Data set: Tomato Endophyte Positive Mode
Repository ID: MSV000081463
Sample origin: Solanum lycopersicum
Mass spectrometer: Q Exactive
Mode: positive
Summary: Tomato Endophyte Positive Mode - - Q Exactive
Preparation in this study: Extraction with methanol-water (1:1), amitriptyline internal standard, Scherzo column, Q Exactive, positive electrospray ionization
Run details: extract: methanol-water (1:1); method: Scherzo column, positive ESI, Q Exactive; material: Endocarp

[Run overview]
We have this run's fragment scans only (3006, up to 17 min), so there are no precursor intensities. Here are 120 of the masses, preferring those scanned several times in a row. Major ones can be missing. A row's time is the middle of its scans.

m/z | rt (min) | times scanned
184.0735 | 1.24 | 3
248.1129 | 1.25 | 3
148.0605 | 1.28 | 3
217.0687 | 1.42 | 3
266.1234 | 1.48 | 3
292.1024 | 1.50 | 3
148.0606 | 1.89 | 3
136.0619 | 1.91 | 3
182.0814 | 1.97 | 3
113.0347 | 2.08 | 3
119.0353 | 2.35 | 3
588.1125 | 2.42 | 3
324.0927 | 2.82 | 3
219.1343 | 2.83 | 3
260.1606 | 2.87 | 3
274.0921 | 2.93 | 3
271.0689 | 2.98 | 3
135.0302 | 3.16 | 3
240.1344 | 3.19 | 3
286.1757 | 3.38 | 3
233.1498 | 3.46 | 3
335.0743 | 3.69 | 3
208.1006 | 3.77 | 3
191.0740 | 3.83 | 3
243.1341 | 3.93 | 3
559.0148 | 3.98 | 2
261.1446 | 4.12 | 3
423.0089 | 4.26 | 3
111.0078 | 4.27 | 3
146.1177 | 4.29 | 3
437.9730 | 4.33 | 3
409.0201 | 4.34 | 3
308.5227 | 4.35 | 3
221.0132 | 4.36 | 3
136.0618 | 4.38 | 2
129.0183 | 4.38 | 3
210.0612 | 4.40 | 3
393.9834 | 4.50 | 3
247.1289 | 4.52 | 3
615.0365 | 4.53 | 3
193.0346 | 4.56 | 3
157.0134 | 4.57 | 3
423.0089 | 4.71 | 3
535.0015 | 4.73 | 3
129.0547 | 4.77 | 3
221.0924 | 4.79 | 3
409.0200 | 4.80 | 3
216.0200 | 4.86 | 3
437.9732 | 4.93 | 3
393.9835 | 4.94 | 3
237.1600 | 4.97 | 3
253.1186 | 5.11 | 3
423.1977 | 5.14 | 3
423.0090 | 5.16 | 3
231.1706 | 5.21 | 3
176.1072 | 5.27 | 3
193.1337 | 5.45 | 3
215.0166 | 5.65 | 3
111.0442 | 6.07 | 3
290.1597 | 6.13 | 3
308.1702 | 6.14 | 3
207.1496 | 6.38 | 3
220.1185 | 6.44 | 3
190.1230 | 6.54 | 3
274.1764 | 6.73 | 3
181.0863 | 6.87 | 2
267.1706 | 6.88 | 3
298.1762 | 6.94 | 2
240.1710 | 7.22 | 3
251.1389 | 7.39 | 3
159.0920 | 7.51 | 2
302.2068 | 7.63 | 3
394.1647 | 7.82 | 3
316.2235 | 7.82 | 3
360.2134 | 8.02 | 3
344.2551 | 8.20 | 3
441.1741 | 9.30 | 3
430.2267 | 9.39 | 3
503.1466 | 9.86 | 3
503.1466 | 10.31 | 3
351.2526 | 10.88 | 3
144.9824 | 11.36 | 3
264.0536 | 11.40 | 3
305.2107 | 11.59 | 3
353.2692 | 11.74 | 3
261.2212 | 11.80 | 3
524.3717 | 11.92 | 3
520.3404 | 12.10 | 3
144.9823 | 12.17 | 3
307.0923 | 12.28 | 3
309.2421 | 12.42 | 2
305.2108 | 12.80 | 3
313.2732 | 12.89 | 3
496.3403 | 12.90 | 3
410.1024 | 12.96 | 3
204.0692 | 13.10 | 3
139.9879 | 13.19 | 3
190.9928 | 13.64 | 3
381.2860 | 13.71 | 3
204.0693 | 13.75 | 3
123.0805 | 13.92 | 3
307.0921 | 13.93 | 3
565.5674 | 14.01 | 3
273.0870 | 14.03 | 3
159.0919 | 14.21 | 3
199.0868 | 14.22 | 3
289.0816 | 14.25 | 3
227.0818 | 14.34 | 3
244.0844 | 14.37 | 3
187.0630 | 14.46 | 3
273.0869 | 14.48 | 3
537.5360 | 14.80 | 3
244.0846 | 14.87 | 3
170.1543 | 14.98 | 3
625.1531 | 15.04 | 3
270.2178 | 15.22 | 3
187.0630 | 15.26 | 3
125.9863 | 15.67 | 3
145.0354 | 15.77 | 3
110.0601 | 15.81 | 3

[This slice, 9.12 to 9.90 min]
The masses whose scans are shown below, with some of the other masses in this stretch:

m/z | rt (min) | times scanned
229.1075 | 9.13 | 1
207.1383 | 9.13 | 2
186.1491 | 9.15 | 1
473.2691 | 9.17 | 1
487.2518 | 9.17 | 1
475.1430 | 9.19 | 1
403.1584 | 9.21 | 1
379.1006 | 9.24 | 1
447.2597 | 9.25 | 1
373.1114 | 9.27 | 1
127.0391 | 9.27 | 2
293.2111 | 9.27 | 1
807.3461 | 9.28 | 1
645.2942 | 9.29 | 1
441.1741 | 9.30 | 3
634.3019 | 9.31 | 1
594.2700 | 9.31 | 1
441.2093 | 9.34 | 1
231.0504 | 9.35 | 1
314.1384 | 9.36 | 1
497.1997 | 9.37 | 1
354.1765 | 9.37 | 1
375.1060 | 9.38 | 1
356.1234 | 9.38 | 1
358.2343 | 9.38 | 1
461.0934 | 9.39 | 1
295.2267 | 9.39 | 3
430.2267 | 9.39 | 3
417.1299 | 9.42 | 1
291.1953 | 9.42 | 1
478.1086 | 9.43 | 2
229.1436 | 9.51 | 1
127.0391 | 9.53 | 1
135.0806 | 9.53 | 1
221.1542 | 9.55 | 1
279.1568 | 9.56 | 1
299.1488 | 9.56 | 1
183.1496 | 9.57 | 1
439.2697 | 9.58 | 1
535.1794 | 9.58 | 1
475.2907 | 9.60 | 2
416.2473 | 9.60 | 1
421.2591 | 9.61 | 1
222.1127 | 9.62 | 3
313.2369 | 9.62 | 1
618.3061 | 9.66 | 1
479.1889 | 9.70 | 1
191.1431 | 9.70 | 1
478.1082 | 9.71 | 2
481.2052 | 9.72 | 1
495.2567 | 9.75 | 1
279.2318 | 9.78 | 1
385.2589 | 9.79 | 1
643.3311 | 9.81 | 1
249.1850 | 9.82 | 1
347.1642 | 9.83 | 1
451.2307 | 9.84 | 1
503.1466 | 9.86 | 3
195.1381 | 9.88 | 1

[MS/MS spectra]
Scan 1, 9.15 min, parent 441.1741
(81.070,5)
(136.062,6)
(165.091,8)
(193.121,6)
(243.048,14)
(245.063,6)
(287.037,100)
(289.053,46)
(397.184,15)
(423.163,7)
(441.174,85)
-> Likely formula C19H30O10 ([M+Na]+, ion C19H30NaO10+). Estimated probability 0.97.
Peak formulas, by exact mass: 441.174 C19H30NaO10+ (precursor); 423.163 C19H28NaO9+ loss of H2O; 397.184 C18H30NaO8+ loss of CO2; 289.053 C9H14NaO9+ loss of C10H16O; 287.037 C9H12NaO9+ loss of C10H18O; 245.063 C8H14NaO7+ loss of C11H16O3; 243.048 C8H12NaO7+ loss of C11H18O3; 193.121 C10H18NaO2+; 165.091 C10H13O2+; 81.070 C6H9+

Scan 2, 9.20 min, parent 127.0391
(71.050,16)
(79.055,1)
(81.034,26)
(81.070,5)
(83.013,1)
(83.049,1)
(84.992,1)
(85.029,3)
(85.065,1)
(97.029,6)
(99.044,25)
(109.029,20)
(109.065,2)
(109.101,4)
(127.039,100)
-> Composition C6H7O3+; not identified further. Estimated probability 1.00.
Peak formulas, by exact mass: 127.039 C6H7O3+ (precursor); 109.029 C6H5O2+ loss of H2O; 99.044 C5H7O2+ loss of CO; 97.029 C5H5O2+ loss of CH2O; 85.029 C4H5O2+ loss of C2H2O; 84.992 C3HO3+ loss of C3H6; 83.049 C5H7O+ loss of CO2; 83.013 C4H3O2+ loss of C2H4O; 81.034 C5H5O+ loss of CH2O2; 71.050 C4H7O+ loss of C2O2

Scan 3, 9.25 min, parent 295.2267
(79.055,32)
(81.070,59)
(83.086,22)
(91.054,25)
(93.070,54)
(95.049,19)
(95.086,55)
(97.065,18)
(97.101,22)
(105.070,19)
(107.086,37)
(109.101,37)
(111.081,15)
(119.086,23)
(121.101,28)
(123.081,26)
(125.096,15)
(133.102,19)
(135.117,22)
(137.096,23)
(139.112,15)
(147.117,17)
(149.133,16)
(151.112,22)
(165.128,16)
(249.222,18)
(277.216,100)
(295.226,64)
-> Composition C18H31O3+; not identified further. Estimated probability 1.00.
Peak formulas, by exact mass: 295.226 C18H31O3+ (precursor); 277.216 C18H29O2+ loss of H2O; 249.222 C17H29O+ loss of CH2O2; 165.128 C11H17O+ loss of C7H14O2; 151.112 C10H15O+ loss of C8H16O2; 149.133 C11H17+ loss of C7H14O3; 147.117 C11H15+ loss of C7H16O3; 139.112 C9H15O+ loss of C9H16O2; 137.096 C9H13O+ loss of C9H18O2; 135.117 C10H15+ loss of C8H16O3; 133.102 C10H13+ loss of C8H18O3; 125.096 C8H13O+ loss of C10H18O2; 123.081 C8H11O+ loss of C10H20O2; 121.101 C9H13+ loss of C9H18O3; 119.086 C9H11+ loss of C9H20O3; 111.081 C7H11O+ loss of C11H20O2; 109.101 C8H13+ loss of C10H18O3; 107.086 C8H11+ loss of C10H20O3; 105.070 C8H9+ loss of C10H22O3; 97.101 C7H13+ loss of C11H18O3; 97.065 C6H9O+ loss of C12H22O2; 95.086 C7H11+; 95.049 C6H7O+; 93.070 C7H9+; 91.054 C7H7+; 83.086 C6H11+; 81.070 C6H9+; 79.055 C6H7+

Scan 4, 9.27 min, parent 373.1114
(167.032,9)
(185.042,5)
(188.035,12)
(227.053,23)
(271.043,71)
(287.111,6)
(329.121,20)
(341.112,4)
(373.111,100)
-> Likely formula C14H22O10 ([M+Na]+, ion C14H22NaO10+). Estimated probability 0.99.
Candidates for C14H22O10 [M+Na]+, with the chance of each: CC(C)CC(=O)OC1OC(COC(=O)CC(=O)O)C(O)C(O)C1O (in silico): 0.14; CCC(C)C(=O)OC1OC(COC(=O)CC(=O)O)C(O)C(O)C1O (in silico): 0.03; not listed: 0.83
Peak formulas, by exact mass: 373.111 C14H22NaO10+ (precursor); 329.121 C13H22NaO8+ loss of CO2; 287.111 C11H20NaO7+ loss of C3H2O3; 271.043 C9H12NaO8+ loss of C5H10O2; 227.053 C8H12NaO6+ loss of C6H10O4; 185.042 C6H10NaO5+ loss of C8H12O5; 167.032 C6H8NaO4+

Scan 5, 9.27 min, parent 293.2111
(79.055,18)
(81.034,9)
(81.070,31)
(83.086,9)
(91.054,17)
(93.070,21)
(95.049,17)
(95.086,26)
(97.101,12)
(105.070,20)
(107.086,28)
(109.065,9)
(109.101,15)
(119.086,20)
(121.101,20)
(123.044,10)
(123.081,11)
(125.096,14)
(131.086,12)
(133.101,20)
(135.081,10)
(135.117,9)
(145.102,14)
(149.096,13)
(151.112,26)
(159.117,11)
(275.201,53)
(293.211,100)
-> Composition C18H29O3+; not identified further. Estimated probability 1.00.
Peak formulas, by exact mass: 293.211 C18H29O3+ (precursor); 275.201 C18H27O2+ loss of H2O; 159.117 C12H15+ loss of C6H14O3; 151.112 C10H15O+ loss of C8H14O2; 149.096 C10H13O+ loss of C8H16O2; 145.102 C11H13+ loss of C7H16O3; 135.117 C10H15+ loss of C8H14O3; 135.081 C9H11O+ loss of C9H18O2; 133.101 C10H13+ loss of C8H16O3; 131.086 C10H11+ loss of C8H18O3; 125.096 C8H13O+ loss of C10H16O2; 123.081 C8H11O+ loss of C10H18O2; 123.044 C7H7O2+ loss of C11H22O; 121.101 C9H13+ loss of C9H16O3; 119.086 C9H11+ loss of C9H18O3; 109.101 C8H13+ loss of C10H16O3; 109.065 C7H9O+ loss of C11H20O2; 107.086 C8H11+ loss of C10H18O3; 105.070 C8H9+ loss of C10H20O3; 97.101 C7H13+ loss of C11H16O3; 95.086 C7H11+ loss of C11H18O3; 95.049 C6H7O+ loss of C12H22O2; 93.070 C7H9+; 91.054 C7H7+; 83.086 C6H11+; 81.070 C6H9+; 81.034 C5H5O+; 79.055 C6H7+

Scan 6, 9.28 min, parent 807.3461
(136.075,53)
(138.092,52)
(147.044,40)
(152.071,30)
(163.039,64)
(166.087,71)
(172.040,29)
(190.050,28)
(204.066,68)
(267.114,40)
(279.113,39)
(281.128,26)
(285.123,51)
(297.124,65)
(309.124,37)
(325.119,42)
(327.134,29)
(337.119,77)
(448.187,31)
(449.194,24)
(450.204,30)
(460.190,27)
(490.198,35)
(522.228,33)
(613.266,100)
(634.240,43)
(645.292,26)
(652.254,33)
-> Likely formula C41H50N4O13 ([M+H]+, ion C41H51N4O13+). Estimated probability 0.95. Likely class: Tetrapyrroles and derivatives.
Candidates for C41H50N4O13 [M+H]+, with the chance of each: C=CC1=C(C)C(Cc2[nH]c(C3c4[nH]c(Cc5[nH]c(C=O)c(C)c5CCOC5OC(CO)C(O)C(O)C5O)c(C)c4C(=O)C3C(=O)OC)c(CCC(=O)O)c2C)NC1=O: 0.47; not listed: 0.53
Peak formulas, by exact mass: 634.240 C33H36N3O10+ loss of C8H15NO3; 522.228 C33H32NO5+; 490.198 C27H28N3O6+; 450.204 C25H28N3O5+; 449.194 C22H29N2O8+; 448.187 C25H26N3O5+; 337.119 C19H17N2O4+; 327.134 C18H19N2O4+; 325.119 C18H17N2O4+; 309.124 C18H17N2O3+; 297.124 C17H17N2O3+; 285.123 C16H17N2O3+; 281.128 C17H17N2O2+; 279.113 C17H15N2O2+; 267.114 C16H15N2O2+; 204.066 C11H10NO3+; 190.050 C10H8NO3+; 172.040 C10H6NO2+; 166.087 C9H12NO2+; 163.039 C9H7O3+; 152.071 C8H10NO2+; 147.044 C9H7O2+; 138.092 C8H12NO+; 136.075 C8H10NO+

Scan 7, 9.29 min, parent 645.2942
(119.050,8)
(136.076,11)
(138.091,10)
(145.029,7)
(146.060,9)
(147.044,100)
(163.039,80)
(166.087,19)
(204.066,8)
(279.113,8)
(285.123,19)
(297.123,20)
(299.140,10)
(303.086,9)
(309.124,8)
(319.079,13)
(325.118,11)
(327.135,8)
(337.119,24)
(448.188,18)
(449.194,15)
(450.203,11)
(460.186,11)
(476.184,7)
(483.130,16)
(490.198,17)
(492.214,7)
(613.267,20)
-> Likely formula C35H40N4O8 ([M+H]+, ion C35H41N4O8+). A better scan would help confirm this. Estimated probability 0.82.
Peak formulas, by exact mass: 613.267 C34H37N4O7+ loss of CH4O; 492.214 C27H30N3O6+ loss of C8H11NO2; 490.198 C27H28N3O6+ loss of C8H13NO2; 483.130 C28H21NO7+•; 460.186 C26H26N3O5+ loss of C9H15NO3; 450.203 C25H28N3O5+ loss of C10H13NO3; 449.194 C22H29N2O8+ loss of C13H12N2; 448.188 C25H26N3O5+ loss of C10H15NO3; 337.119 C19H17N2O4+; 327.135 C18H19N2O4+; 325.118 C18H17N2O4+; 319.079 C14H13N3O6+•; 309.124 C18H17N2O3+; 303.086 C16H15O6+; 299.140 C17H19N2O3+; 297.123 C17H17N2O3+; 285.123 C16H17N2O3+; 279.113 C17H15N2O2+; 204.066 C11H10NO3+; 166.087 C9H12NO2+; 163.039 C9H7O3+; 147.044 C9H7O2+; 146.060 C9H8NO+; 145.029 C9H5O2+; 138.091 C8H12NO+; 136.076 C8H10NO+; 119.050 C8H7O+

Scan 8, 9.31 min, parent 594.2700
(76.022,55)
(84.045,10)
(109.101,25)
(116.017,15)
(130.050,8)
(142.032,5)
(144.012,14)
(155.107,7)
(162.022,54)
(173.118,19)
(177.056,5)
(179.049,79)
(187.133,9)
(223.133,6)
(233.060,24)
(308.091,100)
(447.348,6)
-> Likely formula C25H43N3O11S ([M+H]+, ion C25H44N3O11S+). Estimated probability 0.92.
Peak formulas, by exact mass: 223.133 C13H19O3+; 187.133 C10H19O3+; 177.056 C10H9O3+; 173.118 C9H17O3+; 162.022 C5H8NO3S+; 155.107 C9H15O2+; 144.012 C5H6NO2S+; 142.032 C6H8NOS+; 130.050 C5H8NO3+; 116.017 C4H6NOS+; 109.101 C8H13+; 84.045 C4H6NO+; 76.022 C2H6NS+

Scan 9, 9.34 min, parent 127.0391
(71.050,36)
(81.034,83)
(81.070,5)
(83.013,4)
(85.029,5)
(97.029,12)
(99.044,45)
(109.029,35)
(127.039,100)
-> Composition C6H7O3+; not identified further. Possibly formed in the source. Estimated probability 1.00.
Peak formulas, by exact mass: 127.039 C6H7O3+ (precursor); 109.029 C6H5O2+ loss of H2O; 99.044 C5H7O2+ loss of CO; 97.029 C5H5O2+ loss of CH2O; 85.029 C4H5O2+ loss of C2H2O; 83.013 C4H3O2+ loss of C2H4O; 81.034 C5H5O+ loss of CH2O2; 71.050 C4H7O+ loss of C2O2

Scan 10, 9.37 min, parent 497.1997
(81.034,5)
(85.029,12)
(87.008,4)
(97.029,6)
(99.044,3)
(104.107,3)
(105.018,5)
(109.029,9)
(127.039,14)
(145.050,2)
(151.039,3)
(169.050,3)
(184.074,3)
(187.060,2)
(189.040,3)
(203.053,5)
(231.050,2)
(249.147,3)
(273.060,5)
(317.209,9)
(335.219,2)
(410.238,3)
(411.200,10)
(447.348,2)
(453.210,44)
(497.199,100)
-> Likely formula C22H34O11 ([M+Na]+, ion C22H34NaO11+). Estimated probability 0.95.
Peak formulas, by exact mass: 497.199 C22H34NaO11+ (precursor); 453.210 C21H34NaO9+ loss of CO2; 411.200 C19H32NaO8+ loss of C3H2O3; 335.219 C18H32NaO4+ loss of C4H2O7; 317.209 C18H30NaO3+ loss of C4H4O8; 273.060 C11H13O8+; 249.147 C13H22NaO3+; 231.050 C9H11O7+; 203.053 C6H12NaO6+; 189.040 C7H9O6+; 187.060 C8H11O5+; 169.050 C8H9O4+; 151.039 C8H7O3+; 145.050 C6H9O4+; 127.039 C6H7O3+; 109.029 C6H5O2+; 105.018 C3H5O4+; 99.044 C5H7O2+; 97.029 C5H5O2+; 87.008 C3H3O3+; 85.029 C4H5O2+; 81.034 C5H5O+

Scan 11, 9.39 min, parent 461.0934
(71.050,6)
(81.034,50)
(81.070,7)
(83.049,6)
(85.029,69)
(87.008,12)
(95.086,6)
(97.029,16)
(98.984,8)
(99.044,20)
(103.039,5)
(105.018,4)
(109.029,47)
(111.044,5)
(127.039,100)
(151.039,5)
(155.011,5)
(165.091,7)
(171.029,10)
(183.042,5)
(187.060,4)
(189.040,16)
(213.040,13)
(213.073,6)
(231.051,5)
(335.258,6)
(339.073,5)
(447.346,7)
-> Tentative composition C18H21O14+. Estimated probability 0.75.
Peak formulas, by exact mass: 339.073 C15H15O9+ loss of C3H6O5; 231.051 C9H11O7+; 213.040 C9H9O6+; 189.040 C7H9O6+; 187.060 C8H11O5+; 171.029 C7H7O5+; 165.091 C10H13O2+; 151.039 C8H7O3+; 127.039 C6H7O3+; 111.044 C6H7O2+; 109.029 C6H5O2+; 105.018 C3H5O4+; 103.039 C4H7O3+; 99.044 C5H7O2+; 97.029 C5H5O2+; 95.086 C7H11+; 87.008 C3H3O3+; 85.029 C4H5O2+; 83.049 C5H7O+; 81.070 C6H9+; 81.034 C5H5O+; 71.050 C4H7O+

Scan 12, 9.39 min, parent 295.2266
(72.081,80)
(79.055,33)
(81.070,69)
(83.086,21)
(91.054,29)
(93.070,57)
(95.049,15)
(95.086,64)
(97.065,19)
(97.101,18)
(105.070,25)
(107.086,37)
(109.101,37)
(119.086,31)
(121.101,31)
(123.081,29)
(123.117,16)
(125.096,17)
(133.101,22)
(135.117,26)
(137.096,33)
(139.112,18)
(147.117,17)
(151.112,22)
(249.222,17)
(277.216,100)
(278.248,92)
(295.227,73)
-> Composition C18H31O3+; not identified further. Estimated probability 1.00.
Peak formulas, by exact mass: 295.227 C18H31O3+ (precursor); 277.216 C18H29O2+ loss of H2O; 249.222 C17H29O+ loss of CH2O2; 151.112 C10H15O+ loss of C8H16O2; 147.117 C11H15+ loss of C7H16O3; 139.112 C9H15O+ loss of C9H16O2; 137.096 C9H13O+ loss of C9H18O2; 135.117 C10H15+ loss of C8H16O3; 133.101 C10H13+ loss of C8H18O3; 125.096 C8H13O+ loss of C10H18O2; 123.117 C9H15+ loss of C9H16O3; 123.081 C8H11O+ loss of C10H20O2; 121.101 C9H13+ loss of C9H18O3; 119.086 C9H11+ loss of C9H20O3; 109.101 C8H13+ loss of C10H18O3; 107.086 C8H11+ loss of C10H20O3; 105.070 C8H9+ loss of C10H22O3; 97.101 C7H13+ loss of C11H18O3; 97.065 C6H9O+ loss of C12H22O2; 95.086 C7H11+; 95.049 C6H7O+; 93.070 C7H9+; 91.054 C7H7+; 83.086 C6H11+; 81.070 C6H9+; 79.055 C6H7+

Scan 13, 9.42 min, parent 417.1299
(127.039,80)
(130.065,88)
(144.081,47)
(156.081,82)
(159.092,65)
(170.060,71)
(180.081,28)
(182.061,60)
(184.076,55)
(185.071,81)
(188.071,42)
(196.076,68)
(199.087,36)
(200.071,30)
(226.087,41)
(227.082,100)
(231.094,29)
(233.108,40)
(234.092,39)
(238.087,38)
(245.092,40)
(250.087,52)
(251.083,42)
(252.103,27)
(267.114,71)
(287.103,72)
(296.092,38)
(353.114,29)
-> Formula only (level 4): C20H20N2O8, [M+H]+.
Peak formulas, by exact mass: 353.114 C19H17N2O5+ loss of CH2O2 + H2O; 296.092 C17H14NO4+ loss of C3H7NO4; 287.103 C15H15N2O4+ loss of C5H6O4; 267.114 C16H15N2O2+ loss of C4H6O6; 252.103 C16H14NO2+ loss of C4H7NO6; 250.087 C16H12NO2+ loss of C4H9NO6; 245.092 C13H13N2O3+ loss of C7H8O5; 238.087 C15H12NO2+ loss of C5H9NO6; 234.092 C16H12NO+ loss of C4H9NO7; 233.108 C16H13N2+ loss of C4H8O8; 227.082 C13H11N2O2+ loss of C7H10O6; 226.087 C14H12NO2+ loss of C6H9NO6; 200.071 C12H10NO2+; 199.087 C12H11N2O+; 196.076 C13H10NO+; 188.071 C11H10NO2+; 185.071 C11H9N2O+; 184.076 C12H10NO+; 182.061 C12H8NO+; 180.081 C13H10N+; 170.060 C11H8NO+; 159.092 C10H11N2+; 156.081 C11H10N+; 144.081 C10H10N+; 130.065 C9H8N+; 127.039 C6H7O3+

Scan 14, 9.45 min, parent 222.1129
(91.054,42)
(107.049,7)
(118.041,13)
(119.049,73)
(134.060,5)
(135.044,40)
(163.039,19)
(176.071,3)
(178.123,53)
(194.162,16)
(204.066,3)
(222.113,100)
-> Composition C12H16NO3+; not identified further. Estimated probability 1.00.
Peak formulas, by exact mass: 222.113 C12H16NO3+ (precursor); 178.123 C11H16NO+ loss of CO2; 176.071 C10H10NO2+ loss of C2H6O; 163.039 C9H7O3+ loss of C3H9N; 135.044 C8H7O2+ loss of C4H9NO; 134.060 C8H8NO+ loss of C4H8O2; 119.049 C8H7O+ loss of C4H9NO2; 118.041 C8H6O+•; 107.049 C7H7O+ loss of C5H9NO2; 91.054 C7H7+ loss of C5H9NO3

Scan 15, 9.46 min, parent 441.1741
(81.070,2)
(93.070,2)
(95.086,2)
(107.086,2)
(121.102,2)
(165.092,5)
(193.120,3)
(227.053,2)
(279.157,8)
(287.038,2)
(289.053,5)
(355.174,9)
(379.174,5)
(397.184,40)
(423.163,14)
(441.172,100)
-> Likely formula C19H30O10 ([M+Na]+, ion C19H30NaO10+). Estimated probability 0.96.
Candidates for C19H30O10 [M+Na]+, with the chance of each: CC(C)C1=CC(OC2OC(COC(=O)CC(=O)O)C(O)C(O)C2O)C(C)(O)CC1: 0.12; C=CC(C)(O)CCC=C(C)COC1OC(COC(=O)CC(=O)O)C(O)C(O)C1O (in silico): 0.08; not listed: 0.80
Peak formulas, by exact mass: 441.172 C19H30NaO10+ (precursor); 423.163 C19H28NaO9+ loss of H2O; 397.184 C18H30NaO8+ loss of CO2; 379.174 C18H28NaO7+ loss of CH2O3; 355.174 C16H28NaO7+ loss of C3H2O3; 289.053 C9H14NaO9+ loss of C10H16O; 287.038 C9H12NaO9+ loss of C10H18O; 279.157 C14H24NaO4+ loss of C5H6O6; 227.053 C8H12NaO6+; 193.120 C10H18NaO2+; 165.092 C10H13O2+; 121.102 C9H13+; 107.086 C8H11+; 95.086 C7H11+; 93.070 C7H9+; 81.070 C6H9+

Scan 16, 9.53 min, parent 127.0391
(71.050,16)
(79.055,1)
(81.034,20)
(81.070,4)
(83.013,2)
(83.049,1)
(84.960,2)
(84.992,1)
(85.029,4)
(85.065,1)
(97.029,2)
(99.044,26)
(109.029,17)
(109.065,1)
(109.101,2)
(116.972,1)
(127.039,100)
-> Composition C6H7O3+; not identified further. Estimated probability 1.00.
Peak formulas, by exact mass: 127.039 C6H7O3+ (precursor); 109.029 C6H5O2+ loss of H2O; 99.044 C5H7O2+ loss of CO; 97.029 C5H5O2+ loss of CH2O; 85.029 C4H5O2+ loss of C2H2O; 84.992 C3HO3+ loss of C3H6; 83.049 C5H7O+ loss of CO2; 83.013 C4H3O2+ loss of C2H4O; 81.034 C5H5O+ loss of CH2O2; 71.050 C4H7O+ loss of C2O2

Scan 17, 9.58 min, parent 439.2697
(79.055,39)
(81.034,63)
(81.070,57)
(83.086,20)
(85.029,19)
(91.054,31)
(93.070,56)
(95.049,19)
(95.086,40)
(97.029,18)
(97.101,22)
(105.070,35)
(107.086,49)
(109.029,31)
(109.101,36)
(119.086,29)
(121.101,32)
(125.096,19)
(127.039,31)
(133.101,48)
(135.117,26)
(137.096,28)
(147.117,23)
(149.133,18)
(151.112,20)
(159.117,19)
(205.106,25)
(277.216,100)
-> Composition C24H39O7+; not identified further. Estimated probability 0.98.
Peak formulas, by exact mass: 277.216 C18H29O2+ loss of C6H10O5; 159.117 C12H15+; 151.112 C10H15O+; 149.133 C11H17+; 147.117 C11H15+; 137.096 C9H13O+; 135.117 C10H15+; 133.101 C10H13+; 127.039 C6H7O3+; 125.096 C8H13O+; 121.101 C9H13+; 119.086 C9H11+; 109.101 C8H13+; 109.029 C6H5O2+; 107.086 C8H11+; 105.070 C8H9+; 97.101 C7H13+; 97.029 C5H5O2+; 95.086 C7H11+; 95.049 C6H7O+; 93.070 C7H9+; 91.054 C7H7+; 85.029 C4H5O2+; 83.086 C6H11+; 81.070 C6H9+; 81.034 C5H5O+; 79.055 C6H7+

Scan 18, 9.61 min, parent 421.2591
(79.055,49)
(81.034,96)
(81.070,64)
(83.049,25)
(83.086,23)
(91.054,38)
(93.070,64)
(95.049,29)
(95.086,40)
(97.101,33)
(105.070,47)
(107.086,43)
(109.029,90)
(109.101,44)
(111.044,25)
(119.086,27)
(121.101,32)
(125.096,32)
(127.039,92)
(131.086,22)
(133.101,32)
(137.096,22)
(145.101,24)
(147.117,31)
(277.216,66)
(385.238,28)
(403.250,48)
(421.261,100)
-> Composition C24H37O6+; not identified further. Estimated probability 0.99.
Peak formulas, by exact mass: 421.261 C24H37O6+ (precursor); 403.250 C24H35O5+ loss of H2O; 385.238 C24H33O4+ loss of 2 H2O; 277.216 C18H29O2+ loss of C6H8O4; 147.117 C11H15+; 145.101 C11H13+; 137.096 C9H13O+; 133.101 C10H13+; 131.086 C10H11+; 127.039 C6H7O3+; 125.096 C8H13O+; 121.101 C9H13+; 119.086 C9H11+; 111.044 C6H7O2+; 109.101 C8H13+; 109.029 C6H5O2+; 107.086 C8H11+; 105.070 C8H9+; 97.101 C7H13+; 95.086 C7H11+; 95.049 C6H7O+; 93.070 C7H9+; 91.054 C7H7+; 83.086 C6H11+; 83.049 C5H7O+; 81.070 C6H9+; 81.034 C5H5O+; 79.055 C6H7+

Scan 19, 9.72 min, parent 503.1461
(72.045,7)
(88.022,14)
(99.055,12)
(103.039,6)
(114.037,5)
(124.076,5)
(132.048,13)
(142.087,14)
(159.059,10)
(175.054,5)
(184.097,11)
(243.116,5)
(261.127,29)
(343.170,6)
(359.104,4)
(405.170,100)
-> Likely formula C17H31N2O11PS ([M+H]+, ion C17H32N2O11PS+). Estimated probability 0.95. Likely class: Carboxylic acids and derivatives.
Peak formulas, by exact mass: 405.170 C17H29N2O7S+ loss of H3PO4; 359.104 C11H24N2O7PS+ loss of C6H8O4; 261.127 C11H21N2O3S+; 243.116 C11H19N2O2S+; 184.097 C9H14NO3+; 159.059 C6H11N2OS+; 142.087 C7H12NO2+; 132.048 C5H10NOS+; 124.076 C7H10NO+; 114.037 C5H8NS+; 103.039 C4H7O3+; 99.055 C4H7N2O+; 88.022 C3H6NS+; 72.045 C3H6NO+

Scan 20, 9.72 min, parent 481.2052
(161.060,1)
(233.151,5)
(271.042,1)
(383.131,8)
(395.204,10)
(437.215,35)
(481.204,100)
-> Likely formula C22H34O10 ([M+Na]+, ion C22H34NaO10+). Estimated probability 0.94.
Candidates for C22H34O10 [M+Na]+, with the chance of each: CC1=CC(=O)CC(C)(C)C1CCC(C)OC1OC(COC(=O)CC(=O)O)C(O)C(O)C1O: 0.35; not listed: 0.65
Peak formulas, by exact mass: 481.204 C22H34NaO10+ (precursor); 437.215 C21H34NaO8+ loss of CO2; 395.204 C19H32NaO7+ loss of C3H2O3; 383.131 C16H24NaO9+ loss of C6H10O; 271.042 C9H12NaO8+; 233.151 C13H22NaO2+; 161.060 C10H9O2+

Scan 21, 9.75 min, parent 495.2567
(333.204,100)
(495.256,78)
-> Likely formula C24H40O9 ([M+Na]+, ion C24H40NaO9+). Estimated probability 0.99.
Peak formulas, by exact mass: 495.256 C24H40NaO9+ (precursor); 333.204 C18H30NaO4+ loss of C6H10O5

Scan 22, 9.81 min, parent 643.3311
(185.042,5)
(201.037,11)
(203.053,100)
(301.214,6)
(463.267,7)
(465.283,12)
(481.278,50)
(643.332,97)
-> Likely formula C30H52O13 ([M+Na]+, ion C30H52NaO13+). Estimated probability 0.97.
Candidates for C30H52O13 [M+Na]+, with the chance of each: CCCCCC=CCC=CCCCCCCCC(=O)OC1(OC2(CO)OC(CO)C(O)C2O)OC(CO)C(O)C(O)C1O: 0.17; not listed: 0.83
Peak formulas, by exact mass: 643.332 C30H52NaO13+ (precursor); 481.278 C24H42NaO8+ loss of C6H10O5; 465.283 C24H42NaO7+ loss of C6H10O6; 463.267 C24H40NaO7+ loss of C6H12O6; 301.214 C18H30NaO2+; 203.053 C6H12NaO6+; 201.037 C6H10NaO6+; 185.042 C6H10NaO5+

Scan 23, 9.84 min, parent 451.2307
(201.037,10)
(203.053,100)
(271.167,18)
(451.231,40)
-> Likely formula C22H36O8 ([M+Na]+, ion C22H36NaO8+). Estimated probability 0.98.
Peak formulas, by exact mass: 451.231 C22H36NaO8+ (precursor); 271.167 C16H24NaO2+ loss of C6H12O6; 203.053 C6H12NaO6+; 201.037 C6H10NaO6+

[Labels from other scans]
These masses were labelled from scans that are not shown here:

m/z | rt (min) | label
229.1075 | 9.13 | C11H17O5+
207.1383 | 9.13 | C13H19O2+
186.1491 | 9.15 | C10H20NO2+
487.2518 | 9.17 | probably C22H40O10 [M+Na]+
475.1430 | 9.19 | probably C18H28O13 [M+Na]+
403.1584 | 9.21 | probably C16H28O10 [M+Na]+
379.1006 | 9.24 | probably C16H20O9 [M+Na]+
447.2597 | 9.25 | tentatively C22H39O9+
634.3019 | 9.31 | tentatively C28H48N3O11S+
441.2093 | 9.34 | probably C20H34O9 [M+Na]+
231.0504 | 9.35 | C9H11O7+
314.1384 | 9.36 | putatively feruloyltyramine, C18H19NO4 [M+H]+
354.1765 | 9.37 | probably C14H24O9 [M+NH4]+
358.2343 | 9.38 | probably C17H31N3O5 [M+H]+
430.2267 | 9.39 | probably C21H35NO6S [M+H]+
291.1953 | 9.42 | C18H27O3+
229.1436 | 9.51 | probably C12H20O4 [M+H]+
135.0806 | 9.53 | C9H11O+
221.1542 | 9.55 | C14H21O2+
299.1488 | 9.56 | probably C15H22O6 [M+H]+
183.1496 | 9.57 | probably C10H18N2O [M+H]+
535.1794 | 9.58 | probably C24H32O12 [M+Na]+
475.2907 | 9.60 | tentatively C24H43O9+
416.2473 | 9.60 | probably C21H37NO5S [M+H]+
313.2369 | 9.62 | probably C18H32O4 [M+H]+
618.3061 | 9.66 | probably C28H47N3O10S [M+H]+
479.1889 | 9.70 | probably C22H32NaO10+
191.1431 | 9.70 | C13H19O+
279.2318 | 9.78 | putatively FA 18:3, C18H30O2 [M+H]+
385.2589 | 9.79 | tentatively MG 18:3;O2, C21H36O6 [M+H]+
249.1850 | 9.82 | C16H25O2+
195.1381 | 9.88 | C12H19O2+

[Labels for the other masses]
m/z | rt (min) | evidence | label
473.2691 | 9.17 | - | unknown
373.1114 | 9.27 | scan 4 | probably C14H22O10 [M+Na]+
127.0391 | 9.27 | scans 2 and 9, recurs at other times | C6H7O3+ (perhaps background, or a peak's tail)
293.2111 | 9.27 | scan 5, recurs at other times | C18H29O3+ (perhaps background, or a peak's tail)
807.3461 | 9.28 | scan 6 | probably C41H50N4O13 [M+H]+
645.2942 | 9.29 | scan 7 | probably C35H40N4O8 [M+H]+
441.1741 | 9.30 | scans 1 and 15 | probably C19H30O10 [M+Na]+
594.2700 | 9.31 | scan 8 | probably C25H43N3O11S [M+H]+
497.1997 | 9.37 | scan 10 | probably C22H34O11 [M+Na]+
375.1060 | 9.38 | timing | probably [M+K]+ of the molecule that gives 354.1765 (C14H24O9)
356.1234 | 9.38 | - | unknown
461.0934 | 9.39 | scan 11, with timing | tentatively C18H21O14+, though it may just be [M+2Na-H]+ of the molecule that gives 417.1299 (C20H20N2O8)
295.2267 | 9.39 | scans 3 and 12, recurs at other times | C18H31O3+ (perhaps background, or a peak's tail)
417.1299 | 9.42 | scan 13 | probably C20H20N2O8 [M+H]+
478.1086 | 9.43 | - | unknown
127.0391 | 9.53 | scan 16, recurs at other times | C6H7O3+ (perhaps background, or a peak's tail)
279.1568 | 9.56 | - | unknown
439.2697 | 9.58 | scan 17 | C24H39O7+
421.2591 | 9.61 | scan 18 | C24H37O6+
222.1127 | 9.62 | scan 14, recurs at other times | C12H16NO3+ (perhaps background, or a peak's tail)
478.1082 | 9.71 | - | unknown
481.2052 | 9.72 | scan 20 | probably C22H34O10 [M+Na]+
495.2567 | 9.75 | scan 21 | probably C24H40O9 [M+Na]+
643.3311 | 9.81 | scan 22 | probably C30H52O13 [M+Na]+
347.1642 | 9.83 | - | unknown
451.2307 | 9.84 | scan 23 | probably C22H36O8 [M+Na]+
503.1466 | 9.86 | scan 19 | probably C17H31N2O11PS [M+H]+

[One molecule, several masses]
- At 9.37 min, 2 masses probably come from one molecule, C14H24O9: 354.1765 [M+NH4]+ and 375.1060 [M+K]+.